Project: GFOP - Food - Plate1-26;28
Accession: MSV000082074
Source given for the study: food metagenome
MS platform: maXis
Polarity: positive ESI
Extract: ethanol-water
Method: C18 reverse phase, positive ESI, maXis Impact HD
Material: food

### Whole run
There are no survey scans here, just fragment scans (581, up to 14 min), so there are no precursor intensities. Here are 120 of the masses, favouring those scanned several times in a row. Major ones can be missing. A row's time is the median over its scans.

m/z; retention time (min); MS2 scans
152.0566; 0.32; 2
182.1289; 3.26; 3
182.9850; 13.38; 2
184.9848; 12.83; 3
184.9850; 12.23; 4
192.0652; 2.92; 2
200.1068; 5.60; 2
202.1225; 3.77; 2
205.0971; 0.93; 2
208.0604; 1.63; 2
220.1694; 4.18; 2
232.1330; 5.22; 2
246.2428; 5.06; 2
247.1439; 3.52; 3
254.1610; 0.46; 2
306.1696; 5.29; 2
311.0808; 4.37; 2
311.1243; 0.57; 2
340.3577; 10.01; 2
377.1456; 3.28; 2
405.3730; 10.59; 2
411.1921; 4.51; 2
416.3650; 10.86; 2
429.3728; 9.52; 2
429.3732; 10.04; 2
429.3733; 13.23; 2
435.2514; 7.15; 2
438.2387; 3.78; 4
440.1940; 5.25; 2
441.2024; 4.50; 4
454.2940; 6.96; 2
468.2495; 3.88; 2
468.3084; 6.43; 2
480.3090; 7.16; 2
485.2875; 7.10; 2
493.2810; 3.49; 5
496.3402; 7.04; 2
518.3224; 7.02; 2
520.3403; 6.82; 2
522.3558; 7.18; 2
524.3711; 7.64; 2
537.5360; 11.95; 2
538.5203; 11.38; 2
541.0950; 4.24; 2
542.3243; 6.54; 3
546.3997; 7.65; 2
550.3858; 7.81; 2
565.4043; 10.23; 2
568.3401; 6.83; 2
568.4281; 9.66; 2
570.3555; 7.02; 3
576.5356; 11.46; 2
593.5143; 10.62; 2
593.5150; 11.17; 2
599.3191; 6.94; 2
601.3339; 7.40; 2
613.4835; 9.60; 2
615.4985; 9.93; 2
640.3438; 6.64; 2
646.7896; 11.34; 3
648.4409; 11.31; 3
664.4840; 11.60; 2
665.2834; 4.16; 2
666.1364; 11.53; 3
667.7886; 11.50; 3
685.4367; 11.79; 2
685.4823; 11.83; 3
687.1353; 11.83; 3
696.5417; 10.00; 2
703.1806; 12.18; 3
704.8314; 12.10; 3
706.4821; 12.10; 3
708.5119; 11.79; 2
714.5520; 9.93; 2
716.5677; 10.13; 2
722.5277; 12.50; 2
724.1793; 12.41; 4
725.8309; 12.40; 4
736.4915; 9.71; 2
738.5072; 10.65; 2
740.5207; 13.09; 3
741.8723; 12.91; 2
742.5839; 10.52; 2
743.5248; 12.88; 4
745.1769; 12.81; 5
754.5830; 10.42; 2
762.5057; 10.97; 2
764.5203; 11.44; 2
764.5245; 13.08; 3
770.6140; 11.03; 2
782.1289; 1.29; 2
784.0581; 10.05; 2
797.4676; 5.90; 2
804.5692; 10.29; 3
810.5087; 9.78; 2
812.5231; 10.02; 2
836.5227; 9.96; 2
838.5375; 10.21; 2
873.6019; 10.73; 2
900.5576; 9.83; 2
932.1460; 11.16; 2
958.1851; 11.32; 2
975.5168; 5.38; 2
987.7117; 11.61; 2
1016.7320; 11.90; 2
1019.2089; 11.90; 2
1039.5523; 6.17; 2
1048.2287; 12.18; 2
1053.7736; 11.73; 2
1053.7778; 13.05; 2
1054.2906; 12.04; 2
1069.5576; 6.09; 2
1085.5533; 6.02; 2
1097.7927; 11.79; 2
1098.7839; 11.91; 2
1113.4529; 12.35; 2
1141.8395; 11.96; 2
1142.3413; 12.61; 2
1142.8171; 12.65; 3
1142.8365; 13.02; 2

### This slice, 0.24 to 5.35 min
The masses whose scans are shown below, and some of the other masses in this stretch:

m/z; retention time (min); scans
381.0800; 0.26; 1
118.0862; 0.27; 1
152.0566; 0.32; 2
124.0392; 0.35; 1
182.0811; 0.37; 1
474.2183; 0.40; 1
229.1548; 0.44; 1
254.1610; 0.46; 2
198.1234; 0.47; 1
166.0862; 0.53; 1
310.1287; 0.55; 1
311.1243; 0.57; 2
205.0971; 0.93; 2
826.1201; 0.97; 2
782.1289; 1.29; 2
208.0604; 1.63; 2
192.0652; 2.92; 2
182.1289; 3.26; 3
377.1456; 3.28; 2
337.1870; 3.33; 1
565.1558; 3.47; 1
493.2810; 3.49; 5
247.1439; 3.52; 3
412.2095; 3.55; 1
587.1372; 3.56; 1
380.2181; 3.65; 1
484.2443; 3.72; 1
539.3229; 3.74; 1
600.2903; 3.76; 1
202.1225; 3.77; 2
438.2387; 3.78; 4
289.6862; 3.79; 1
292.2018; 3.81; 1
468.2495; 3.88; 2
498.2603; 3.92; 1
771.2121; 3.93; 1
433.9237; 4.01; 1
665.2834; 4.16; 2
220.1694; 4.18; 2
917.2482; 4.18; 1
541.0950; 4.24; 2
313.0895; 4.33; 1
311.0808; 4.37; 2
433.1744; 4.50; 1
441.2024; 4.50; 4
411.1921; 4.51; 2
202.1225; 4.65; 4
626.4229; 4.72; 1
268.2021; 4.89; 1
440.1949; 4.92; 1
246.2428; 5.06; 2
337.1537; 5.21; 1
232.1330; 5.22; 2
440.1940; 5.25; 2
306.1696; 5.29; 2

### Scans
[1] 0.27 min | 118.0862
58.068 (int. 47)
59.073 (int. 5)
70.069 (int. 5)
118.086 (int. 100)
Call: The ion is C5H12NO2+.

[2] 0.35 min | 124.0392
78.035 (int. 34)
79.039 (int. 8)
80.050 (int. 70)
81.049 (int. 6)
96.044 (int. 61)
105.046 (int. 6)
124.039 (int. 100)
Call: Ion formula probably C6H6NO2+. May be an in-source fragment. (p = 0.83).
Annotated peaks: 78.035 C5H4N+ loss of CH2O2; 96.044 C5H6NO+ loss of CO; 124.039 precursor

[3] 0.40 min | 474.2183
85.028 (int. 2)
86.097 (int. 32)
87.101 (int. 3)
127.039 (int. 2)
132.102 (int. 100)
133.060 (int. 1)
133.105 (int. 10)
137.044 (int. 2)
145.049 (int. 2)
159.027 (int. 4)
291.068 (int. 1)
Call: Ion formula probably C18H36NO13+. This ion alone may not settle the call. (p = 0.61).
Annotated peaks: 86.097 C5H12N+; 132.102 C6H14NO2+

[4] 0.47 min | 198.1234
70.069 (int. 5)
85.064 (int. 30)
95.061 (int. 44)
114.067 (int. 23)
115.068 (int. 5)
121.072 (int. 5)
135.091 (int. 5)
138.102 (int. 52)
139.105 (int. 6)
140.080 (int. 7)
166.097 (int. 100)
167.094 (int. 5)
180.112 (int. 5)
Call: Likely formula C9H15N3O2 ([M+H]+, ion C9H16N3O2+). (p = 0.81).
Annotated peaks: 85.064 C5H9O+; 95.061 C5H7N2+; 114.067 C4H8N3O+ loss of C5H8O; 138.102 C7H12N3+ loss of C2H4O2; 166.097 C8H12N3O+ loss of CH4O; 180.112 C9H14N3O+ loss of H2O

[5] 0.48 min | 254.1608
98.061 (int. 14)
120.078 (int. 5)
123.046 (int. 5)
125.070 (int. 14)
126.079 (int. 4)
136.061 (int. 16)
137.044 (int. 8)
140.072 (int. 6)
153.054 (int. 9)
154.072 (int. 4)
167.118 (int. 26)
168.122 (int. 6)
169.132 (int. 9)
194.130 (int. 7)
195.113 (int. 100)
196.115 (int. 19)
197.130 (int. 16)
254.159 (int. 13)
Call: [M+H]+ of C11H19N5O2; a weak lead is Verpacamide A, NC(N)=NCCCC1NC(=O)C2CCCN2C1=O or something close to it. A better scan would help confirm this. (p = 0.57).
Annotated peaks: 98.061 C5H8NO+; 136.061 C5H6N5+; 154.072 C5H8N5O+; 167.118 C9H15N2O+ loss of C2H5N3O; 195.113 C10H15N2O2+ loss of CH5N3; 254.159 precursor

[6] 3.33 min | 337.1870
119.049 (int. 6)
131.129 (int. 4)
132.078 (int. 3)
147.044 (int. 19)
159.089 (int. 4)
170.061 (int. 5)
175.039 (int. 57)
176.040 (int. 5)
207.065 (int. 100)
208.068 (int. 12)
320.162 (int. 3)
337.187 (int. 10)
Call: [M+H]+ of C16H24N4O4; best candidate, uncertain: Sinapoylagmatine, COc1cc(C=CC(=O)NCCCCN=C(N)N)cc(OC)c1O. (p = 0.55). Likely class: Cinnamic acids and derivatives.
Structure candidates for C16H24N4O4 [M+H]+, most likely first: 0.55 Sinapoylagmatine, COc1cc(C=CC(=O)NCCCCN=C(N)N)cc(OC)c1O; 0.45 not listed
Annotated peaks: 119.049 C8H7O+; 147.044 C9H7O2+; 170.061 C11H8NO+; 175.039 C10H7O3+; 207.065 C11H11O4+; 337.187 precursor

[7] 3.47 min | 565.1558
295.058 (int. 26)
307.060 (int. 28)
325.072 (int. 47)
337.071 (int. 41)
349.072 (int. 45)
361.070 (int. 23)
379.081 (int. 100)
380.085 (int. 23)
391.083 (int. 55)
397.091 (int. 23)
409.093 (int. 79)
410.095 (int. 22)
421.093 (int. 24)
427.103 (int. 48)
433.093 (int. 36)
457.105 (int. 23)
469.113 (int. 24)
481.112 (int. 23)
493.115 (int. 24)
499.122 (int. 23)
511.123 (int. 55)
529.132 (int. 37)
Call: The ion is C26H29O14+. (p = 1.00). Likely class: Flavonoids.
Annotated peaks: 307.060 C18H11O5+; 325.072 C18H13O6+; 337.071 C19H13O6+; 397.091 C21H17O8+; 421.093 C23H17O8+; 427.103 C22H19O9+; 433.093 C24H17O8+; 469.113 C24H21O10+; 481.112 C25H21O10+; 499.122 C25H23O11+; 511.123 C26H23O11+ loss of 3 H2O; 529.132 C26H25O12+ loss of 2 H2O

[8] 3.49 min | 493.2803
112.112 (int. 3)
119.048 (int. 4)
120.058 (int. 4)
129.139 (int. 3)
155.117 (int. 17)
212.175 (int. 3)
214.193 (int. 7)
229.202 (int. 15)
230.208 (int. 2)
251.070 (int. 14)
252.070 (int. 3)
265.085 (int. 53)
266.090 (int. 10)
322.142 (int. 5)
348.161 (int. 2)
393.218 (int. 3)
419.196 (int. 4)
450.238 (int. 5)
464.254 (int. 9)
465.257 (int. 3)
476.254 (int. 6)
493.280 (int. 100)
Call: [M+H]+ of C28H36N4O4; a weak lead is O=C1C2c3cc(ccc3OC2c2ccc(O)cc2)C2CC(O)=NCCCN1CCCCNCCCN2 or something close to it. (p = 0.51).
Structure candidates for C28H36N4O4 [M+H]+, most likely first: 0.35 O=C1C2c3cc(ccc3OC2c2ccc(O)cc2)C2CC(O)=NCCCN1CCCCNCCCN2; 0.12 O=C1CC2NCCCNCCCCN(CCCN1)C(=O)C=Cc1ccc(O)c(c1)Oc1ccc2cc1; 0.11 O=C1CC2NCCCNCCCCN(CCCN1)C(=O)C1c3c(cccc32)OC1c1ccc(O)cc1; 0.06 O=C1CC2NCCCCNCCCN(CCCN1)C(=O)C1c3cc2ccc3OC1c1ccc(O)cc1; 0.36 not listed
Annotated peaks: 112.112 C7H14N+; 119.048 C8H7O+; 129.139 C7H17N2+; 155.117 C8H15N2O+; 212.175 C11H22N3O+; 229.202 C11H25N4O+; 251.070 C16H11O3+; 265.085 C17H13O3+; 348.161 C22H22NO3+; 393.218 C24H29N2O3+; 419.196 C25H27N2O4+ loss of C3H10N2; 450.238 C26H32N3O4+ loss of C2H5N; 464.254 C27H34N3O4+ loss of CH3N; 476.254 C28H34N3O4+ loss of NH3; 493.280 precursor

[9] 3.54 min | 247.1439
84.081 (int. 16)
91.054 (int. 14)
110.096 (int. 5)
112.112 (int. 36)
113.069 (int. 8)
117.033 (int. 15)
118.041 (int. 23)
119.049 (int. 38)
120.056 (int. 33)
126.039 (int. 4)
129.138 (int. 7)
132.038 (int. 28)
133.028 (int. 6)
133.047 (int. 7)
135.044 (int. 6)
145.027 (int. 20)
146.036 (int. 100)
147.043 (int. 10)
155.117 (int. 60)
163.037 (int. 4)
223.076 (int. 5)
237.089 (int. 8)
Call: Tentative formulas, best first: C14H19N2O2+, score 0.61. Under C14H19N2O2+: fragment formulas: 155.117 C8H15N2O+, 147.043 C9H7O2+, 135.044 C8H7O2+, 133.028 C8H5O2+, 119.049 C8H7O+, 117.033 C8H5O+, 112.112 C7H14N+, 110.096 C7H12N+, 91.054 C7H7+, 84.081 C5H10N+.

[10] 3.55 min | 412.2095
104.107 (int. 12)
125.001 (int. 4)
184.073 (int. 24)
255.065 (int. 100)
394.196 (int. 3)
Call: The ion is C17H35NO8P+. A better scan would help confirm this.

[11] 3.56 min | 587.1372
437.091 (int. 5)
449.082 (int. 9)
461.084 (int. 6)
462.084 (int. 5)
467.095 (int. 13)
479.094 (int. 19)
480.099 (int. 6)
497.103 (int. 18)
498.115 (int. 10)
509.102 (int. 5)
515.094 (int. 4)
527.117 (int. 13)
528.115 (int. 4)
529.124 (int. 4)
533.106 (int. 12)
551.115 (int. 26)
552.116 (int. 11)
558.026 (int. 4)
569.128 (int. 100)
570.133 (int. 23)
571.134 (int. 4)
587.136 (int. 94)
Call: [M+Na]+ of C26H28O14; best candidate, uncertain: Schaftoside, O=c1cc(-c2ccc(O)cc2)oc2c(C3OCC(O)C(O)C3O)c(O)c(C3OC(CO)C(O)C(O)C3O)c(O)c12. (p = 0.60). Likely class: Flavonoids.
Structure candidates for C26H28O14 [M+Na]+, most likely first: 0.60 Schaftoside, O=c1cc(-c2ccc(O)cc2)oc2c(C3OCC(O)C(O)C3O)c(O)c(C3OC(CO)C(O)C(O)C3O)c(O)c12; 0.11 Isoschaftoside, O=c1cc(-c2ccc(O)cc2)oc2c(C3OC(CO)C(O)C(O)C3O)c(O)c(C3OCC(O)C(O)C3O)c(O)c12; 0.03 COc1ccc(-c2cc(=O)c3c(O)c(C4OCC(O)C(O)C4O)c(O)c(C4OCC(O)C(O)C4O)c3o2)cc1O; 0.26 not listed
Annotated peaks: 467.095 C22H20NaO10+; 479.094 C23H20NaO10+; 497.103 C23H22NaO11+ loss of C3H6O3; 569.128 C26H26NaO13+ loss of H2O; 587.136 precursor

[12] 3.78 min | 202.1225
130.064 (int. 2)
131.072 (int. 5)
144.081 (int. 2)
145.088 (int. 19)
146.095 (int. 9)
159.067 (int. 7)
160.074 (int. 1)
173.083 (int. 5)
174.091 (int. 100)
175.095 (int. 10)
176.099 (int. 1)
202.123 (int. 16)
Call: [M+H]+ of C13H15NO; a weak lead is 6-ethoxy-2,4-dimethylquinoline, CCOc1ccc2nc(C)cc(C)c2c1 or something close to it. (p = 0.50). Likely class: Quinolines and derivatives.
Structure candidates for C13H15NO [M+H]+, most likely first: 0.47 6-ethoxy-2,4-dimethylquinoline, CCOc1ccc2nc(C)cc(C)c2c1; 0.53 not listed
Annotated peaks: 145.088 C10H11N+•; 174.091 C11H12NO+ loss of C2H4; 202.123 precursor

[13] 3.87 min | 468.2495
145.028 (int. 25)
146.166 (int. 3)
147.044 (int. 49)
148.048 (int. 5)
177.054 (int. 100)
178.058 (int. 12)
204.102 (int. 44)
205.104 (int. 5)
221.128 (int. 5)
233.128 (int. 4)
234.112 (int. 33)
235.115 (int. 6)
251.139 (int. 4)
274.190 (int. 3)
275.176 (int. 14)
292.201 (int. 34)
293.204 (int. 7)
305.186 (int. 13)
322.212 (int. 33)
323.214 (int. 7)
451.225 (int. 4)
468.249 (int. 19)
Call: [M+H]+ of C26H33N3O5; a weak lead is COc1cc(C=CC(=O)NCCCCN(CCCN)C(=O)C=Cc2ccc(O)cc2)ccc1O or something close to it. (p = 0.53). Likely class: Cinnamic acids and derivatives.
Structure candidates for C26H33N3O5 [M+H]+, most likely first: 0.12 COc1cc(C=CC(=O)NCCCCN(CCCN)C(=O)C=Cc2ccc(O)cc2)ccc1O; 0.11 COc1cc(C=CC(=O)NCCCCNCCCNC(=O)C=Cc2ccc(O)cc2)ccc1O; 0.10 COc1cc(C=CC(=O)N(CCCCN)CCCNC(=O)C=Cc2ccc(O)cc2)ccc1O; 0.05 COc1cc(C=CC(=O)NCCCNCCCCNC(=O)C=Cc2ccc(O)cc2)ccc1O; 0.62 not listed
Annotated peaks: 145.028 C9H5O2+; 147.044 C9H7O2+; 177.054 C10H9O3+; 204.102 C12H14NO2+; 221.128 C12H17N2O2+; 234.112 C13H16NO3+; 275.176 C16H23N2O2+; 292.201 C16H26N3O2+; 305.186 C17H25N2O3+; 322.212 C17H28N3O3+; 468.249 precursor

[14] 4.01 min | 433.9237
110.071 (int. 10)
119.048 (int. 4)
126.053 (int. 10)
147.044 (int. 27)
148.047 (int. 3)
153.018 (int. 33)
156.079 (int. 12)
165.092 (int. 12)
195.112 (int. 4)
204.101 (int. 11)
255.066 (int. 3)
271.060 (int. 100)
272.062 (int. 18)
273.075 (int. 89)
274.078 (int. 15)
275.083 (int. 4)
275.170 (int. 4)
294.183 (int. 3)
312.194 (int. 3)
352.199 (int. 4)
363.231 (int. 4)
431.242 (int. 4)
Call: Small ions: 165.092 C10H13O2+, 110.071 C5H8N3+.

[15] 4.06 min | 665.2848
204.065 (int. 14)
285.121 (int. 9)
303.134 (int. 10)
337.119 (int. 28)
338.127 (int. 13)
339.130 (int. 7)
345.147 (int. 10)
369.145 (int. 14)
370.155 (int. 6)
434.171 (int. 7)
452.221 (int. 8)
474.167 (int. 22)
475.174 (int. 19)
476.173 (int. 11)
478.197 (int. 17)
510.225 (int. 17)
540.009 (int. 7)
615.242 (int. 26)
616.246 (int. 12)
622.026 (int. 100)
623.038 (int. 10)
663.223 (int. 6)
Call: Ion formula probably C34H41N4O10+. (p = 0.54).
Annotated peaks: 204.065 C11H10NO3+; 303.134 C16H19N2O4+; 337.119 C19H17N2O4+; 338.127 C19H18N2O4+•; 345.147 C23H21O3+; 369.145 C20H21N2O5+; 370.155 C23H20N3O2+; 434.171 C24H24N3O5+; 452.221 C30H30NO3+; 474.167 C26H24N3O6+; 475.174 C28H27O7+; 478.197 C26H28N3O6+; 615.242 C33H35N4O8+

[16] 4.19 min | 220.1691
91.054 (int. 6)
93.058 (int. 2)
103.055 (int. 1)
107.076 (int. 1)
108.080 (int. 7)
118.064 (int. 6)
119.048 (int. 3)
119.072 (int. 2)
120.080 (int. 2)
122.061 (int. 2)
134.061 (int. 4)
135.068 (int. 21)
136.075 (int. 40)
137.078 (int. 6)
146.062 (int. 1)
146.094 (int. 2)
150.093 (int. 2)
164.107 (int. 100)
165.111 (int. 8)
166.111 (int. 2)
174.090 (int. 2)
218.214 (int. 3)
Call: [M+H]+ of C14H21NO; best candidate, uncertain: 6-Ethoxy-2,3,4-trimethyl-1,2,3,4-tetrahydroquinoline, CCOc1ccc2c(c1)C(C)CC(C)(C)N2. (p = 0.57). Likely class: Quinolines and derivatives.
Structure candidates for C14H21NO [M+H]+, most likely first: 0.57 6-Ethoxy-2,3,4-trimethyl-1,2,3,4-tetrahydroquinoline, CCOc1ccc2c(c1)C(C)CC(C)(C)N2; 0.22 8-ethoxy-2,2,4-trimethyl-3,4-dihydro-1H-quinoline, CCOc1cccc2c1NC(C)(C)CC2C; 0.05 7-ethoxy-2,2,4-trimethyl-3,4-dihydro-1H-quinoline, CCOc1ccc2c(c1)NC(C)(C)CC2C; 0.04 7-ethoxy-1,1,3-trimethyl-2,3-dihydroinden-4-amine, CCOc1ccc(N)c2c1C(C)(C)CC2C; 0.12 not listed
Annotated peaks: 91.054 C7H7+; 108.080 C7H10N+; 118.064 C8H8N+; 135.068 C8H9NO+•; 136.075 C8H10NO+ loss of C6H12; 164.107 C10H14NO+ loss of C4H8

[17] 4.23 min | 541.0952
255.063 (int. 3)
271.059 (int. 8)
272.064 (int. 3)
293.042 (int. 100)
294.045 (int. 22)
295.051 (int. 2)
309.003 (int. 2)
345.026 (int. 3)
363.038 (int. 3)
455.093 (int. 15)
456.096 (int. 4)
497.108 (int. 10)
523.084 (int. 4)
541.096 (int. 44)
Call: [M+Na]+ of C24H22O13; probably Malonylgenistin, O=C(O)CC(=O)OCC1OC(Oc2cc(O)c3c(=O)c(-c4ccc(O)cc4)coc3c2)C(O)C(O)C1O or a near isomer. (p = 0.75).
Structure candidates for C24H22O13 [M+Na]+, most likely first: 0.23 Malonylgenistin, O=C(O)CC(=O)OCC1OC(Oc2cc(O)c3c(=O)c(-c4ccc(O)cc4)coc3c2)C(O)C(O)C1O; 0.16 O=C(O)CC(=O)OCC1OC(Oc2cc(O)c3c(=O)cc(-c4ccc(O)cc4)oc3c2)C(O)C(O)C1O; 0.61 not listed
Annotated peaks: 271.059 C15H11O5+; 293.042 C15H10NaO5+; 455.093 C21H20NaO10+ loss of C3H2O3; 523.084 C24H20NaO12+ loss of H2O; 541.096 precursor

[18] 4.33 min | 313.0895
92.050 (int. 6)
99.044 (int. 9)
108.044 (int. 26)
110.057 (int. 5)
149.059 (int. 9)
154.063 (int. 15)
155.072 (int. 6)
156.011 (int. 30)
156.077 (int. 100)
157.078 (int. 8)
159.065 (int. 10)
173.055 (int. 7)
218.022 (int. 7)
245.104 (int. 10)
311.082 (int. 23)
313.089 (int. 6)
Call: Likely formula C12H18O8 ([M+Na]+, ion C12H18NaO8+). A better scan would help confirm this. (p = 0.71).
Structure candidates for C12H18O8 [M+Na]+, most likely first: 0.10 2-(3-acetyloxypropanoyloxy)ethyl 3-acetyloxypropanoate, CC(=O)OCCC(=O)OCCOC(=O)CCOC(C)=O; 0.08 COC(=O)CCC(=O)OCCOC(=O)CCC(=O)OC; 0.82 not listed
Annotated peaks: 99.044 C5H7O2+; 149.059 C9H9O2+; 154.063 C8H10O3+•; 159.065 C7H11O4+; 313.089 precursor

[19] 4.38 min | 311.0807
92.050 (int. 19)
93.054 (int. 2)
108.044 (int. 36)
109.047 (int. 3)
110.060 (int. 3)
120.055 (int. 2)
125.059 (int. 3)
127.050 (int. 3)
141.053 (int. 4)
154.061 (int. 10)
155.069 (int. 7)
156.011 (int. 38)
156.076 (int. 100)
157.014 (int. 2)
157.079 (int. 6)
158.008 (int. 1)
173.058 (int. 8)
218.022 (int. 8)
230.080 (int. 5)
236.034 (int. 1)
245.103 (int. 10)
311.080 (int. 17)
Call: Likely Sulfadimethoxine, COc1cc(NS(=O)(=O)c2ccc(N)cc2)nc(OC)n1 (C12H14N4O4S, [M+H]+). (p = 0.79). Likely class: Benzene and substituted derivatives.
Structure candidates for C12H14N4O4S [M+H]+, most likely first: 0.79 Sulfadimethoxine, COc1cc(NS(=O)(=O)c2ccc(N)cc2)nc(OC)n1; 0.09 sulphamoprine, COc1cc(OC)nc(NS(=O)(=O)c2ccc(N)cc2)n1; 0.05 Sulfadoxine, COc1ncnc(NS(=O)(=O)c2ccc(N)cc2)c1OC; 0.07 not listed
Annotated peaks: 92.050 C6H6N+ (piece *c1ccc(N)cc1); 108.044 C6H6NO+; 154.061 C6H8N3O2+ (piece *Nc1cc(OC)nc(OC)n1); 156.011 C6H6NO2S+ (piece *S(=O)(=O)c1ccc(N)cc1); 156.076 C6H10N3O2+ (piece *Nc1cc(OC)nc(OC)n1); 218.022 C6H8N3O4S+ (piece *S(=O)(=O)Nc1cc(OC)nc(OC)n1); 245.103 C12H13N4O2+ loss of H2O2S; 311.080 precursor

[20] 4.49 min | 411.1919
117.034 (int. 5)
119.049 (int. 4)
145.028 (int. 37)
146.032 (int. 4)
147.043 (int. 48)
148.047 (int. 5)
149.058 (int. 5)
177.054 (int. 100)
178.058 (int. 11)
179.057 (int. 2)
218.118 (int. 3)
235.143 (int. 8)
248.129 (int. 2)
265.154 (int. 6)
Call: Likely COc1cc(C=CC(=O)NCCCCNC(=O)C=Cc2ccc(O)cc2)ccc1O (C23H26N2O5, [M+H]+). (p = 0.72). Likely class: Cinnamic acids and derivatives.
Structure candidates for C23H26N2O5 [M+H]+, most likely first: 0.72 COc1cc(C=CC(=O)NCCCCNC(=O)C=Cc2ccc(O)cc2)ccc1O; 0.04 Coumaroyl feruloylputrescine, COc1cc(C=CC(=O)N(CCCCN)C(=O)C=Cc2ccc(O)cc2)ccc1O; 0.24 not listed
Annotated peaks: 117.034 C8H5O+; 119.049 C8H7O+ (piece *C=Cc1ccc(O)cc1); 145.028 C9H5O2+; 147.043 C9H7O2+ coumaroyl acylium; 177.054 C10H9O3+ feruloyl acylium; 235.143 C13H19N2O2+ (piece *NCCCCNC(=O)C=Cc1ccc(O)cc1); 265.154 C14H21N2O3+

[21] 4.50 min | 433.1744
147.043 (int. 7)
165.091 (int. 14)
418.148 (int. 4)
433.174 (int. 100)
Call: Comes out with scan 20, and together they fit one molecule, C23H26N2O5, as [M+H]+ there and [M+Na]+ here. [M+Na]+ of C23H26N2O5; best candidate, uncertain: COc1cc(C=CC(=O)NCCCCNC(=O)C=Cc2ccc(O)cc2)ccc1O. (p = 0.68). Likely class: Cinnamic acids and derivatives. This ion alone may not settle the call.
Annotated peaks: 147.043 C9H7O2+; 165.091 C10H13O2+; 418.148 C22H23N2NaO5+•; 433.174 precursor

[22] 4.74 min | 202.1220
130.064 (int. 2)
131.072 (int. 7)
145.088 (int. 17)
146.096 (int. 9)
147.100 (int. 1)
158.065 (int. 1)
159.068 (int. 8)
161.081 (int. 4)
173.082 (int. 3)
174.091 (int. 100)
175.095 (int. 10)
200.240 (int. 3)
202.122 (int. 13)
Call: [M+H]+ of C13H15NO; a weak lead is 6-ethoxy-2,4-dimethylquinoline, CCOc1ccc2nc(C)cc(C)c2c1 or something close to it. (p = 0.50). Likely class: Quinolines and derivatives.
Structure candidates for C13H15NO [M+H]+, most likely first: 0.39 6-ethoxy-2,4-dimethylquinoline, CCOc1ccc2nc(C)cc(C)c2c1; 0.61 not listed
Annotated peaks: 145.088 C10H11N+•; 146.096 C10H12N+ loss of C3H4O; 174.091 C11H12NO+ loss of C2H4; 202.122 precursor

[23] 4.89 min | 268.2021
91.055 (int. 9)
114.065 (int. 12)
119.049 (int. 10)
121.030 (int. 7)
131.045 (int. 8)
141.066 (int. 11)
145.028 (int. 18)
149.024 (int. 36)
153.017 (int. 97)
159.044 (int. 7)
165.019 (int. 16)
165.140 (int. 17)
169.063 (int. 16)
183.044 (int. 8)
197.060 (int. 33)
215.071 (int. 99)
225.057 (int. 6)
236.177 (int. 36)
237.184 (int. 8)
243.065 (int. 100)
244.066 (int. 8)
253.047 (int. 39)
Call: The ion is C14H26N3O2+. A better scan would help confirm this. Some main peaks are unassigned, so the spectrum may be mixed.

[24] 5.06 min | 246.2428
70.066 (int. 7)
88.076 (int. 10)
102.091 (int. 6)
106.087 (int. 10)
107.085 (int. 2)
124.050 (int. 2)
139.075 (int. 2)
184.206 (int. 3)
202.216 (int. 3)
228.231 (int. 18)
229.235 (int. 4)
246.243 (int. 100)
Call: The ion is C14H32NO2+. A better scan would help confirm this. (p = 0.98).
Annotated peaks: 107.085 C8H11+; 184.206 C12H26N+ loss of C2H6O2; 202.216 C12H28NO+ loss of C2H4O; 228.231 C14H30NO+ loss of H2O; 246.243 precursor

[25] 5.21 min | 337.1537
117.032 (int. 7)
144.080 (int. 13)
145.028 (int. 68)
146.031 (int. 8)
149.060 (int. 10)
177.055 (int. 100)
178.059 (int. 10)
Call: Likely COc1cc(C=CC(=O)NCCc2c[nH]c3ccccc23)ccc1O (C20H20N2O3, [M+H]+). (p = 0.76).
Structure candidates for C20H20N2O3 [M+H]+, most likely first: 0.76 COc1cc(C=CC(=O)NCCc2c[nH]c3ccccc23)ccc1O; 0.24 not listed
Annotated peaks: 144.080 C10H10N+ (piece *CCc1c[nH]c2ccccc12); 145.028 C9H5O2+; 149.060 C9H9O2+ (piece *C=Cc1ccc(O)c(OC)c1); 177.055 C10H9O3+ feruloyl acylium

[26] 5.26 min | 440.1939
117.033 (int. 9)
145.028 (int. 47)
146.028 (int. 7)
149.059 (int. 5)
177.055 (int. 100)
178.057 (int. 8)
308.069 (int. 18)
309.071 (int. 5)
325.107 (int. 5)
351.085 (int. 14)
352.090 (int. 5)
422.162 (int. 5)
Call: Not annotated.

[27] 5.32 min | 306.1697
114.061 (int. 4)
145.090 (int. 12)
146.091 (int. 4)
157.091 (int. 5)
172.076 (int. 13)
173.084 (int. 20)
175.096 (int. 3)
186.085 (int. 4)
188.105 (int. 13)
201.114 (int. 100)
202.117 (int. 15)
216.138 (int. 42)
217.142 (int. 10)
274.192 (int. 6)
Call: Likely formula C17H23NO4 ([M+H]+, ion C17H24NO4+). (p = 0.88). Likely class: Benzodioxoles. A better scan would help confirm this.
Annotated peaks: 172.076 C11H10NO+; 173.084 C11H11NO+•; 201.114 C13H15NO+•; 216.138 C14H18NO+ loss of C3H6O3

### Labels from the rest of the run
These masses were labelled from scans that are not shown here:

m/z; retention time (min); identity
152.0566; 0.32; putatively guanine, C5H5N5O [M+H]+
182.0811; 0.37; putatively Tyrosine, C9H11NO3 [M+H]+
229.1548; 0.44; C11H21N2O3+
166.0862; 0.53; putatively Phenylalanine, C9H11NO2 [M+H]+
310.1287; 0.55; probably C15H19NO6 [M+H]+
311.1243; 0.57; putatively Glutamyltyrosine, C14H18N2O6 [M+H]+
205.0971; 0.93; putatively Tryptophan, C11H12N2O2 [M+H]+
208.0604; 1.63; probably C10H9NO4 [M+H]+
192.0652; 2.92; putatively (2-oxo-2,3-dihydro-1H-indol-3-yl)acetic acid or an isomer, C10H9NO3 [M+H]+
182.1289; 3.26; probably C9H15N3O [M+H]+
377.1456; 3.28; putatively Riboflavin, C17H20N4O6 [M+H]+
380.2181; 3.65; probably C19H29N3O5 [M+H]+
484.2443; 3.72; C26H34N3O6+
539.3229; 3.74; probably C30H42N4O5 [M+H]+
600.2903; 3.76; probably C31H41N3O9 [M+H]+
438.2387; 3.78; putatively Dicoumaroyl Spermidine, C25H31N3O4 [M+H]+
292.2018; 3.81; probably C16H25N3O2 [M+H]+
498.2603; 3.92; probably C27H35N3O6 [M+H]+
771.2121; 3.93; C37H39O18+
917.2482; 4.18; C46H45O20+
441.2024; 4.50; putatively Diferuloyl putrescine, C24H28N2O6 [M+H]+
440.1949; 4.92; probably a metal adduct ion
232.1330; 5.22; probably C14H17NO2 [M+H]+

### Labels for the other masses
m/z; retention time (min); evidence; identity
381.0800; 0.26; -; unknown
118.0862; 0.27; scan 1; probably C5H12NO2+
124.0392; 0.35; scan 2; tentatively C6H6NO2+
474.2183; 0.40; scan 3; tentatively C18H36NO13+
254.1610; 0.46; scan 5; tentatively Verpacamide A or an isomer, C11H19N5O2 [M+H]+
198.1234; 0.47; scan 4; probably C9H15N3O2 [M+H]+
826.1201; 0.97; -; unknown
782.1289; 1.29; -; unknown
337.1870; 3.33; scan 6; tentatively Sinapoylagmatine, C16H24N4O4 [M+H]+
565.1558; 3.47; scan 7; C26H29O14+
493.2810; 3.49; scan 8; tentatively O=C1C2c3cc(ccc3OC2c2ccc(O)cc2)C2CC(O)=NCCCN1CCCCNCCCN2 or an isomer, C28H36N4O4 [M+H]+
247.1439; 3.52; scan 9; unknown
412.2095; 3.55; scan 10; probably C17H35NO8P+
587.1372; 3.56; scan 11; tentatively Schaftoside, C26H28O14 [M+Na]+
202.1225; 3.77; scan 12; tentatively 6-ethoxy-2,4-dimethylquinoline or an isomer, C13H15NO [M+H]+
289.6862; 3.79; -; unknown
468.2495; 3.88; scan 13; tentatively COc1cc(C=CC(=O)NCCCCN(CCCN)C(=O)C=Cc2ccc(O)cc2)ccc1O or an isomer, C26H33N3O5 [M+H]+
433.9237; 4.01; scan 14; unknown
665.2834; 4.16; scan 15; tentatively C34H41N4O10+
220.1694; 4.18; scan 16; tentatively 6-Ethoxy-2,3,4-trimethyl-1,2,3,4-tetrahydroquinoline, C14H21NO [M+H]+, usually a lab contaminant
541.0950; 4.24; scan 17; likely Malonylgenistin or an isomer, C24H22O13 [M+Na]+
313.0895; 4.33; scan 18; probably C12H18O8 [M+Na]+
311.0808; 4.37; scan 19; likely Sulfadimethoxine, C12H14N4O4S [M+H]+, often an added standard
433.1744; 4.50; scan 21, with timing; probably [M+Na]+ of the molecule that gives 411.1921 (C23H26N2O5)
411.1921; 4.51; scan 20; likely COc1cc(C=CC(=O)NCCCCNC(=O)C=Cc2ccc(O)cc2)ccc1O, C23H26N2O5 [M+H]+
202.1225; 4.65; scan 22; tentatively 6-ethoxy-2,4-dimethylquinoline or an isomer, C13H15NO [M+H]+
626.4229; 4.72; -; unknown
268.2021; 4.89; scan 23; probably C14H26N3O2+ (the spectrum may be mixed)
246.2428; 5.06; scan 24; probably C14H32NO2+
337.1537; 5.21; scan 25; likely COc1cc(C=CC(=O)NCCc2c[nH]c3ccccc23)ccc1O, C20H20N2O3 [M+H]+
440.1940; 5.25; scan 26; unknown
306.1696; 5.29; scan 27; probably C17H23NO4 [M+H]+

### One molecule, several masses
- At 4.51 min, 2 masses probably come from one molecule, likely COc1cc(C=CC(=O)NCCCCNC(=O)C=Cc2ccc(O)cc2)ccc1O (C23H26N2O5): 411.1921 [M+H]+ and 433.1744 [M+Na]+.